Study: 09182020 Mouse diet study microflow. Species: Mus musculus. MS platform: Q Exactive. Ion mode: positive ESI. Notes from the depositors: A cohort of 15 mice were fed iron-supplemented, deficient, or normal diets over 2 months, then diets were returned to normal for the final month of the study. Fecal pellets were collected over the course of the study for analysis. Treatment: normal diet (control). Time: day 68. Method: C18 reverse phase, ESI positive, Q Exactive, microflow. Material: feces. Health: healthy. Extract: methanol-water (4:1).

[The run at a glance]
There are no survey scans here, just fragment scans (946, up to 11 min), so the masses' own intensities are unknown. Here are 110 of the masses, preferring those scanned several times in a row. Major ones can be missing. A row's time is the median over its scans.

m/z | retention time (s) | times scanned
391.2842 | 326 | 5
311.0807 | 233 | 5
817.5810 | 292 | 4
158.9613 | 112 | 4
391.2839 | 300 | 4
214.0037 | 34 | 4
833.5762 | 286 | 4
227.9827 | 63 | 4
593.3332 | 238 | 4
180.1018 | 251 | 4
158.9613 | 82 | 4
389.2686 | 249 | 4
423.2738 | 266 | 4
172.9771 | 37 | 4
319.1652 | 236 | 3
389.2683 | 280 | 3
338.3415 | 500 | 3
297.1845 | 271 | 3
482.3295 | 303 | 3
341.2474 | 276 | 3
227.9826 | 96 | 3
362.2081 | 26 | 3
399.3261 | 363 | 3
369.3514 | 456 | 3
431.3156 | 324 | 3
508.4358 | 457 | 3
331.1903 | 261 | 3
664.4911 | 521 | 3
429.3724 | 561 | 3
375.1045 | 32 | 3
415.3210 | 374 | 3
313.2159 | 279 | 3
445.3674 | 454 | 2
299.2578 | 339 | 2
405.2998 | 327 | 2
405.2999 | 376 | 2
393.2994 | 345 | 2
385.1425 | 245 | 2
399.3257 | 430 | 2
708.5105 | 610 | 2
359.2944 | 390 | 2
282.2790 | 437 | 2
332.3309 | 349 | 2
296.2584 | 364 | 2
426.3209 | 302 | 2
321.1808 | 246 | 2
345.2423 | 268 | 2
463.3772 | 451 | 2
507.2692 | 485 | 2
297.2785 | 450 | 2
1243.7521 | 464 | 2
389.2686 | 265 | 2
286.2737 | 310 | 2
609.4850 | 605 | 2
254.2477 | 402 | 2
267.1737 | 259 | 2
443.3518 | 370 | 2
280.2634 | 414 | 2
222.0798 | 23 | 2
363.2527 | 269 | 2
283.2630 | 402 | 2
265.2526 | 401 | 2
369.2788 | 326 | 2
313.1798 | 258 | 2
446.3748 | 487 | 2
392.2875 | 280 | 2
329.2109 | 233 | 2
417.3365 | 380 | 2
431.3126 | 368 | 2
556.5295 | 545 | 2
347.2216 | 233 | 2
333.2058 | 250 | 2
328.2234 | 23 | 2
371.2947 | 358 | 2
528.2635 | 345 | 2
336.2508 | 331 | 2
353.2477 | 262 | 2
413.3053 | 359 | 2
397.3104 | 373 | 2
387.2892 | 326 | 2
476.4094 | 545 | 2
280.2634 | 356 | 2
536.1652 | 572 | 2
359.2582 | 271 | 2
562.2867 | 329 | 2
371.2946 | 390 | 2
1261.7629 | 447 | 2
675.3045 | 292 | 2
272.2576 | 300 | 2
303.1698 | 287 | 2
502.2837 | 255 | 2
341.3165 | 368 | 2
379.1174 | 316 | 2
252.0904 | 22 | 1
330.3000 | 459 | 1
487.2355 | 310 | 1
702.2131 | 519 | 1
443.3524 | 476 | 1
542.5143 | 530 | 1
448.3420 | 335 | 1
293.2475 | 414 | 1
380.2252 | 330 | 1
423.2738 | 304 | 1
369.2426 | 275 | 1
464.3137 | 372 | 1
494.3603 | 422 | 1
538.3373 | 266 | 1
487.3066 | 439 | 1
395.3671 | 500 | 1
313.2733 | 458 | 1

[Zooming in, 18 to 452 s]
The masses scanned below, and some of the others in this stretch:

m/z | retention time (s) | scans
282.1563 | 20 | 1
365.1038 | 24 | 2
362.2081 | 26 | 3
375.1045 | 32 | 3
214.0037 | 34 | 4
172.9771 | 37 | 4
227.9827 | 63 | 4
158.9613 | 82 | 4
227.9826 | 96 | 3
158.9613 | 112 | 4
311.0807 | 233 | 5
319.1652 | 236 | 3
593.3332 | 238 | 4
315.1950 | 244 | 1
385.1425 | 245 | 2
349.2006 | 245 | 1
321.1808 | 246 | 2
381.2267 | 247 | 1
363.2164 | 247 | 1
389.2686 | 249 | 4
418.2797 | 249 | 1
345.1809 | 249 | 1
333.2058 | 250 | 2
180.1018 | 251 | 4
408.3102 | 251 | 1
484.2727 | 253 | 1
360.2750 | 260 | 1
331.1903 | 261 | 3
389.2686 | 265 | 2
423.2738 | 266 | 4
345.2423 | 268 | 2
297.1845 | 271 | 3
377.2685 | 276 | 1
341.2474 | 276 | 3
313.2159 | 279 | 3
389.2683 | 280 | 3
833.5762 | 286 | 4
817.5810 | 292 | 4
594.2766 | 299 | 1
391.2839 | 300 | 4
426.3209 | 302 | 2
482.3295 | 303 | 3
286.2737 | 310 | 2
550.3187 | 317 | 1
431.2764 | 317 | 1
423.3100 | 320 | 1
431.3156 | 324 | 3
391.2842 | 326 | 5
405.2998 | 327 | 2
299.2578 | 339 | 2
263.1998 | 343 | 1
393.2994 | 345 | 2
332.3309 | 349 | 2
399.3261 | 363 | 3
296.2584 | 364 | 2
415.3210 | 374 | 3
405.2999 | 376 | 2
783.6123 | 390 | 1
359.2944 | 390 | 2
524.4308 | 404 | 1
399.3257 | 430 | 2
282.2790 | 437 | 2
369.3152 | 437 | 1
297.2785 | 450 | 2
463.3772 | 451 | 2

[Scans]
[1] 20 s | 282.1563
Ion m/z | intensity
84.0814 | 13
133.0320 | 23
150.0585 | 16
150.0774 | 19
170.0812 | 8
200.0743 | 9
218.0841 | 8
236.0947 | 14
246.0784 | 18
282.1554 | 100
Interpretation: Fragments with one fitting formula: 150.0774 C6H8N5+, 84.0814 C5H10N+.

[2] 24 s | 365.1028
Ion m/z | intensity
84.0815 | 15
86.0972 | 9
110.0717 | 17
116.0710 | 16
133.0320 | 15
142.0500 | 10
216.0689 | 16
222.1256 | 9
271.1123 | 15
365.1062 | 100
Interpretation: Fragments with one fitting formula: 142.0500 C6H8NO3+, 116.0710 C5H10NO2+, 110.0717 C5H8N3+, 86.0972 C5H12N+, 84.0815 C5H10N+. Tentative formulas, best first: C14H17N6O4S+, score 0.15.

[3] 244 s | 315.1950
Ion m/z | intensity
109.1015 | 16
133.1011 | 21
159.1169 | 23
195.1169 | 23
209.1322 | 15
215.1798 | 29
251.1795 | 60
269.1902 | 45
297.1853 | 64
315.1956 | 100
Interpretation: Level 3: related to the [M+H-H2O]+ ion of a known compound, CC1(C(=O)O)CCCC2(C)C1CCC13CC(CCC21)C1(CO)OC31, with -H2 (-2.0157 Da). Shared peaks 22, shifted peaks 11. That gives C20H27O3+. The link is tentative.
Peak assignments:
- 315.1956 C20H27O3+ precursor
- 297.1853 C20H25O2+ loss of H2O
- 269.1902 C19H25O+ loss of CH2O2
- 251.1795 C19H23+ loss of CH2O2 + H2O
- 215.1798 C16H23+
- 209.1322 C16H17+
- 195.1169 C15H15+
- 159.1169 C12H15+
- 133.1011 C10H13+
- 109.1015 C8H13+

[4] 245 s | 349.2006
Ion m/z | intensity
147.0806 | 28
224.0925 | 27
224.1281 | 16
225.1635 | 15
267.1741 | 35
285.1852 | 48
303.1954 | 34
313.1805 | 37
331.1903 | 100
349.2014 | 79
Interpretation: The ion is C20H29O5+. (p = 1.00).
Peak assignments:
- 349.2014 C20H29O5+ precursor
- 331.1903 C20H27O4+ loss of H2O
- 313.1805 C20H25O3+ loss of 2 H2O
- 303.1954 C19H27O3+ loss of CH2O2
- 285.1852 C19H25O2+ loss of CH2O2 + H2O
- 267.1741 C19H23O+
- 225.1635 C17H21+
- 147.0806 C10H11O+

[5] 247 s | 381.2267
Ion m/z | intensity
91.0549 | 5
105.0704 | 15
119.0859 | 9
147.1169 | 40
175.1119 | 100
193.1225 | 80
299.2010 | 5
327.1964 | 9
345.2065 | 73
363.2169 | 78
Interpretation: The ion is C21H33O6+. (p = 0.99).
Peak assignments:
- 363.2169 C21H31O5+ loss of H2O
- 345.2065 C21H29O4+ loss of 2 H2O
- 327.1964 C21H27O3+ loss of 3 H2O
- 299.2010 C20H27O2+
- 193.1225 C12H17O2+
- 175.1119 C12H15O+
- 147.1169 C11H15+
- 119.0859 C9H11+
- 105.0704 C8H9+
- 91.0549 C7H7+

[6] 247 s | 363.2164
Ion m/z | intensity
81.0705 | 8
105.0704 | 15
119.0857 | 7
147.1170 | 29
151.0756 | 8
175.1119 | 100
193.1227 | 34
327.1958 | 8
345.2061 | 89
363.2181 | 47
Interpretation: The ion is C21H31O5+. (p = 1.00).
Peak assignments:
- 363.2181 C21H31O5+ precursor
- 345.2061 C21H29O4+ loss of H2O
- 327.1958 C21H27O3+ loss of 2 H2O
- 193.1227 C12H17O2+
- 175.1119 C12H15O+
- 151.0756 C9H11O2+
- 147.1170 C11H15+
- 119.0857 C9H11+
- 105.0704 C8H9+
- 81.0705 C6H9+

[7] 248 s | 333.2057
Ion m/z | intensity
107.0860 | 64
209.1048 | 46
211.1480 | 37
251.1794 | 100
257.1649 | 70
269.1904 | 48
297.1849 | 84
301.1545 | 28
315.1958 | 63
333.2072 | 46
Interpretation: Ion C20H29O4+, likely [M+H]+ of C20H28O4; structure open. (p = 0.82).
Peak assignments:
- 333.2072 C20H29O4+ precursor
- 315.1958 C20H27O3+ loss of H2O
- 297.1849 C20H25O2+ loss of 2 H2O
- 269.1904 C19H25O+ loss of CH2O2 + H2O
- 251.1794 C19H23+
- 211.1480 C16H19+
- 107.0860 C8H11+

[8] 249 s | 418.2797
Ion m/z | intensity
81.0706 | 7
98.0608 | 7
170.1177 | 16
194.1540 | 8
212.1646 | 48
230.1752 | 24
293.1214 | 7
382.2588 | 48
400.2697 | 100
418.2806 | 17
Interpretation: Ion C21H40NO7+, likely [M+H]+ of C21H39NO7; structure open. (p = 0.95).
Peak assignments:
- 418.2806 C21H40NO7+ precursor
- 400.2697 C21H38NO6+ loss of H2O
- 382.2588 C21H36NO5+ loss of 2 H2O
- 230.1752 C12H24NO3+
- 212.1646 C12H22NO2+
- 194.1540 C12H20NO+
- 170.1177 C9H16NO2+
- 98.0608 C5H8NO+
- 81.0706 C6H9+

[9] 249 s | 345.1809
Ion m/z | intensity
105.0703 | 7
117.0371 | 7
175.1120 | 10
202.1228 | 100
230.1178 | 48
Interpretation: Level 4: C19H24N2O4 | [M+H]+.
Peak assignments:
- 230.1178 C14H16NO2+
- 202.1228 C13H16NO+
- 175.1120 C12H15O+
- 105.0703 C8H9+

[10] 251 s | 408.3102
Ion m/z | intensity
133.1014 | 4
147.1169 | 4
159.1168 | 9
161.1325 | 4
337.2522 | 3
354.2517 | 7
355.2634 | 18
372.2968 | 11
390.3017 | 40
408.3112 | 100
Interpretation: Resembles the [M+H]+ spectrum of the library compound (CC(CCC(=O)OCCN)C1CCC2C3CCC4CC(=O)CCC4(C)C3CC(O)C12C, m/z 434.3265); the precursor differs by -C2H2. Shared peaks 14, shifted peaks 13. That gives C24H41NO4 ([M+H]+). The scaffold is a hypothesis.
Peak assignments:
- 408.3112 C24H42NO4+ precursor
- 390.3017 C24H40NO3+ loss of H2O
- 355.2634 C24H35O2+ loss of 2 H2O + NH3
- 337.2522 C24H33O+
- 161.1325 C12H17+
- 159.1168 C12H15+
- 147.1169 C11H15+
- 133.1014 C10H13+

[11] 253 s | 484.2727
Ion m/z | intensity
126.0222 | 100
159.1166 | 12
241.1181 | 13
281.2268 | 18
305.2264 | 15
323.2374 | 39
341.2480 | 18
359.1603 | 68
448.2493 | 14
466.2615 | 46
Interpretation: The ion is C25H42NO6S+. (p = 1.00). Class: Steroids and steroid derivatives.
Candidates, with the chance of each:
- CC(CC(=O)NCCS(=O)(=O)O)C1CCC2C3C(O)CC4CC(=O)CCC4(C)C3CCC12C as [M+H]+ (in silico), p=9%
- CC(CC(=O)NCCS(=O)(=O)O)C1CCC2C3C(O)C(O)C4CC(O)CCC4(C)C3CCC12C as [M+H-H2O]+ (in silico), p=3%
- not listed, p=88%
Peak assignments:
- 466.2615 C25H40NO5S+ loss of H2O
- 341.2480 C23H33O2+
- 323.2374 C23H31O+
- 305.2264 C23H29+
- 281.2268 C21H29+
- 159.1166 C12H15+
- 126.0222 C2H8NO3S+

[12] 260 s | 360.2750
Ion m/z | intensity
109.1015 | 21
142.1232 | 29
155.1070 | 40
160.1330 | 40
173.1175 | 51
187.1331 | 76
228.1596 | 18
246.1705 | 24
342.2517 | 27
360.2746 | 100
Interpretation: Ion C19H38NO5+, likely [M+H]+ of C19H37NO5; structure open. (p = 0.85).
Peak assignments:
- 360.2746 C19H38NO5+ precursor
- 246.1705 C12H24NO4+
- 228.1596 C12H22NO3+
- 187.1331 C10H19O3+
- 173.1175 C9H17O3+
- 160.1330 C8H18NO2+
- 155.1070 C9H15O2+
- 142.1232 C8H16NO+
- 109.1015 C8H13+

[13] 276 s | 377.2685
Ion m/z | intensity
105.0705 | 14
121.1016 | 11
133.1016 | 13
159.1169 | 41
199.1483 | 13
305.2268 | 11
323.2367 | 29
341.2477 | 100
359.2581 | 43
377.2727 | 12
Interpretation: [M+H-H2O]+ of C23H38O5; best candidate, uncertain: Norcholic acid, CC(CC(=O)O)C1CCC2C3C(O)CC4CC(O)CCC4(C)C3CC(O)C12C. (p = 0.57).
Candidates, with the chance of each:
- Norcholic acid, CC(CC(=O)O)C1CCC2C3C(O)CC4CC(O)CCC4(C)C3CC(O)C12C as [M+H-H2O]+, p=57%
- Noravicholic acid, CC(CC(=O)O)C1C(O)CC2C3C(O)CC4CC(O)CCC4(C)C3CCC21C as [M+H-H2O]+, p=6%
- CC(CC(=O)O)C1CCC2C3C=CC4CC(O)CCC4(C)C3CC(O)C12C as [M+H]+, p=5%
- Norhyocholic acid, CC(CC(=O)O)C1CCC2C3C(O)C(O)C4CC(O)CCC4(C)C3CCC12C as [M+H-H2O]+, p=3%
- not listed, p=29%
Peak assignments:
- 377.2727 C23H37O4+ precursor
- 359.2581 C23H35O3+ loss of H2O
- 341.2477 C23H33O2+ loss of 2 H2O
- 323.2367 C23H31O+ loss of 3 H2O
- 305.2268 C23H29+
- 199.1483 C15H19+
- 159.1169 C12H15+
- 133.1016 C10H13+
- 105.0705 C8H9+

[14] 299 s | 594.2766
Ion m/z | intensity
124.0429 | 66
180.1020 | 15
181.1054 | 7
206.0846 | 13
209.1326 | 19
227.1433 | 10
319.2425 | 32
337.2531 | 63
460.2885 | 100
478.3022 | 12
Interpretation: Unknown.

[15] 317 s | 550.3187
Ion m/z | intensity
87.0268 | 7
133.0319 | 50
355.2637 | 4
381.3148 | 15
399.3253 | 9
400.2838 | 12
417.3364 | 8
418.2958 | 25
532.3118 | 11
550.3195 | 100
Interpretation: Tentative formulas, best first: C30H48NO6S+, score 0.32.

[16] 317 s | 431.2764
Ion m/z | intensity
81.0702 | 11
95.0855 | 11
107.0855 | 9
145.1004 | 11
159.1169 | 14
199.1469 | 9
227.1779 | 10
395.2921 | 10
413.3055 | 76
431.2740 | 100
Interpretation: Fragments with one fitting formula: 159.1169 C12H15+, 107.0855 C8H11+, 95.0855 C7H11+, 81.0702 C6H9+.

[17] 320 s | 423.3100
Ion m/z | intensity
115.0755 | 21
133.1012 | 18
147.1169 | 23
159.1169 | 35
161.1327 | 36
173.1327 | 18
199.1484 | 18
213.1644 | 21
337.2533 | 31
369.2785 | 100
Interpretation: [M+H]+ of C25H42O5; probably Cholic Acid, Methyl Ester, COC(=O)CCC(C)C1CCC2C3C(O)CC4CC(O)CCC4(C)C3CC(O)C12C or a near isomer. (p = 0.86). Class: Steroids and steroid derivatives.
Peak assignments:
- 369.2785 C25H37O2+ loss of 3 H2O
- 337.2533 C24H33O+
- 213.1644 C16H21+
- 199.1484 C15H19+
- 173.1327 C13H17+
- 161.1327 C12H17+
- 159.1169 C12H15+
- 147.1169 C11H15+
- 133.1012 C10H13+
- 115.0755 C6H11O2+

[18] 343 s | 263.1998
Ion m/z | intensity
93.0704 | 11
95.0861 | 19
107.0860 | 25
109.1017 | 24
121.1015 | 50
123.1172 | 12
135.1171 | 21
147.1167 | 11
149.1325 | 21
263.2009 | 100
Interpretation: The ion is C17H27O2+. (p = 1.00).
Peak assignments:
- 263.2009 C17H27O2+ precursor
- 149.1325 C11H17+
- 147.1167 C11H15+
- 123.1172 C9H15+
- 109.1017 C8H13+
- 107.0860 C8H11+
- 95.0861 C7H11+
- 93.0704 C7H9+

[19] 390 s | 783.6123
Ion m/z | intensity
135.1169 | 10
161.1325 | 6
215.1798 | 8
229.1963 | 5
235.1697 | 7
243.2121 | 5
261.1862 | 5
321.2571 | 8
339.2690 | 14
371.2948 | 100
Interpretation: Fragments with one fitting formula: 161.1325 C12H17+.

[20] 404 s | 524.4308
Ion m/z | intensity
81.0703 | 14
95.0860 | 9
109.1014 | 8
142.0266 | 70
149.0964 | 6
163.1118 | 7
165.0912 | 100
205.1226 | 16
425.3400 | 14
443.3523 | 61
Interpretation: Ion C31H58NO5+, likely [M+NH4]+ of C31H54O5; structure open. (p = 0.82). Class: Prenol lipids. This scan alone may not settle the call.
Peak assignments:
- 443.3523 C29H47O3+
- 205.1226 C13H17O2+
- 165.0912 C10H13O2+
- 163.1118 C11H15O+
- 149.0964 C10H13O+
- 142.0266 C6H6O4+•
- 109.1014 C8H13+
- 95.0860 C7H11+
- 81.0703 C6H9+

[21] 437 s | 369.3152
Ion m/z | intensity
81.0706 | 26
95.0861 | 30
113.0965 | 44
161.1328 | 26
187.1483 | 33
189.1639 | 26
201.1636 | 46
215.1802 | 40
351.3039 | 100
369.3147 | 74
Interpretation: The ion is C26H41O+. (p = 1.00). Class: Steroids and steroid derivatives.
Candidates, with the chance of each:
- CCC(=O)CCC(C)C1CCC2C3CC=C4CC(O)CCC4(C)C3CCC12C as [M+H-H2O]+, p=13%
- CCC(=O)CCC(C)C1CCC2C3CC(O)C4CC(O)CCC4(C)C3CCC12C as [M+H-2H2O]+ (in silico), p=4%
- CCC(=O)CCC(C)C1CCC2C3C(O)CC4CC(O)CCC4(C)C3CCC12C as [M+H-2H2O]+ (in silico), p=3%
- not listed, p=80%
Peak assignments:
- 369.3147 C26H41O+ precursor
- 215.1802 C16H23+
- 201.1636 C15H21+
- 189.1639 C14H21+
- 187.1483 C14H19+
- 161.1328 C12H17+
- 113.0965 C7H13O+
- 95.0861 C7H11+
- 81.0706 C6H9+

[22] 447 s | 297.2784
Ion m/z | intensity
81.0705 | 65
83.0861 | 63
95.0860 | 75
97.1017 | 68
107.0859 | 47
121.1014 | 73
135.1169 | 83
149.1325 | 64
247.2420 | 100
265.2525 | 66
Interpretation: The ion is C19H37O2+. (p = 1.00). Class: Fatty Acyls.
Peak assignments:
- 265.2525 C18H33O+ loss of CH4O
- 247.2420 C18H31+
- 149.1325 C11H17+
- 107.0859 C8H11+
- 97.1017 C7H13+
- 95.0860 C7H11+
- 83.0861 C6H11+
- 81.0705 C6H9+

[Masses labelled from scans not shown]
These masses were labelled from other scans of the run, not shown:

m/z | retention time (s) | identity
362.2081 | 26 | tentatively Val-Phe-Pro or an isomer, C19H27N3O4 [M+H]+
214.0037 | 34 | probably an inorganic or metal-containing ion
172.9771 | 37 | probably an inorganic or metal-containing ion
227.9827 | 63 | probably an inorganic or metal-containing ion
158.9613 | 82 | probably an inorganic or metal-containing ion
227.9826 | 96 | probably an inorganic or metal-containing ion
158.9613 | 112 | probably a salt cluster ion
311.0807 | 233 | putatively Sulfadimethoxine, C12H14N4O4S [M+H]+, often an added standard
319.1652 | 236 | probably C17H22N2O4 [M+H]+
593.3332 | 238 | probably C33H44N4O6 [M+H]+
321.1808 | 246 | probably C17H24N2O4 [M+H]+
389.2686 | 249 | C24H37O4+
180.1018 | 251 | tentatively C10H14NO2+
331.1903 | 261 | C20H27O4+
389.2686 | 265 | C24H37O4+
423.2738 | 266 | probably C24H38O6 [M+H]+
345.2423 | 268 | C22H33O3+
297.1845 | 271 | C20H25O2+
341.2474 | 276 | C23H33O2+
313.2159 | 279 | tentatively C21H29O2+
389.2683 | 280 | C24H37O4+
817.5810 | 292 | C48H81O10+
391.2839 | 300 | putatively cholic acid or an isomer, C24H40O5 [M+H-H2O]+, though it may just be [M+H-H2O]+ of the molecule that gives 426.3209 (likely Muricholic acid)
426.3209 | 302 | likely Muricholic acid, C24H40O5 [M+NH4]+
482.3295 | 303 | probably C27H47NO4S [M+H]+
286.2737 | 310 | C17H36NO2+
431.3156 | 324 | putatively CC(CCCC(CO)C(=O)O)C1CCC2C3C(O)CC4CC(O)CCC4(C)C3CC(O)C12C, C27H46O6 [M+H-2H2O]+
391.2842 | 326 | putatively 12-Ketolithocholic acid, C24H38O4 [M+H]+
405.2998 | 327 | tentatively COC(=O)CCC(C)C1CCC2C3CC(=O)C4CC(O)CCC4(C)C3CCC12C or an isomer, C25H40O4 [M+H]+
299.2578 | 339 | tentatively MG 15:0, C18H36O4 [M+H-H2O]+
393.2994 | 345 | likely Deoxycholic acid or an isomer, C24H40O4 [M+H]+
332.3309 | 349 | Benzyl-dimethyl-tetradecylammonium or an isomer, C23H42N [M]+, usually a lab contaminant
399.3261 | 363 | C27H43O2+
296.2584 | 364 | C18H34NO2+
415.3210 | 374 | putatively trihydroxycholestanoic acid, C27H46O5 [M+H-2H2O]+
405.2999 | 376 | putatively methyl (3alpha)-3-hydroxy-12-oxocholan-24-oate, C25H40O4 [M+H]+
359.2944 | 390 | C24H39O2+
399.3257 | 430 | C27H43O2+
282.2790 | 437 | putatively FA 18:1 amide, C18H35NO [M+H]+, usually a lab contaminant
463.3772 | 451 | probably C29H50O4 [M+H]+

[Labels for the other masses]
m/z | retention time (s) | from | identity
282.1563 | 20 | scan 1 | no label
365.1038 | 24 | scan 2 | no label
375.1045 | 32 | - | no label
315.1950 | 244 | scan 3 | C20H27O3+
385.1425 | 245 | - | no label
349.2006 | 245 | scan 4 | C20H29O5+
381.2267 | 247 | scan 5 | C21H33O6+
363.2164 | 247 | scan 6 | C21H31O5+
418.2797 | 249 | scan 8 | probably C21H39NO7 [M+H]+
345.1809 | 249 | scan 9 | probably C19H24N2O4 [M+H]+
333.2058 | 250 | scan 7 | probably C20H28O4 [M+H]+
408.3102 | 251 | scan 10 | probably C24H41NO4 [M+H]+
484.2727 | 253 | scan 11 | C25H42NO6S+
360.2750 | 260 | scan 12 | probably C19H37NO5 [M+H]+
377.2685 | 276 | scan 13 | tentatively Norcholic acid, C23H38O5 [M+H-H2O]+
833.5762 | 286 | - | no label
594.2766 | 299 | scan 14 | no label
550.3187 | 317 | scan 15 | no label
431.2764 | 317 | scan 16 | no label
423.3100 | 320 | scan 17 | likely Cholic Acid, Methyl Ester or an isomer, C25H42O5 [M+H]+
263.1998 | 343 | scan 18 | C17H27O2+
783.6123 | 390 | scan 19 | no label
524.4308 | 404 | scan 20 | probably C31H54O5 [M+NH4]+
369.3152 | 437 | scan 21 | C26H41O+
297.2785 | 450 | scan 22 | C19H37O2+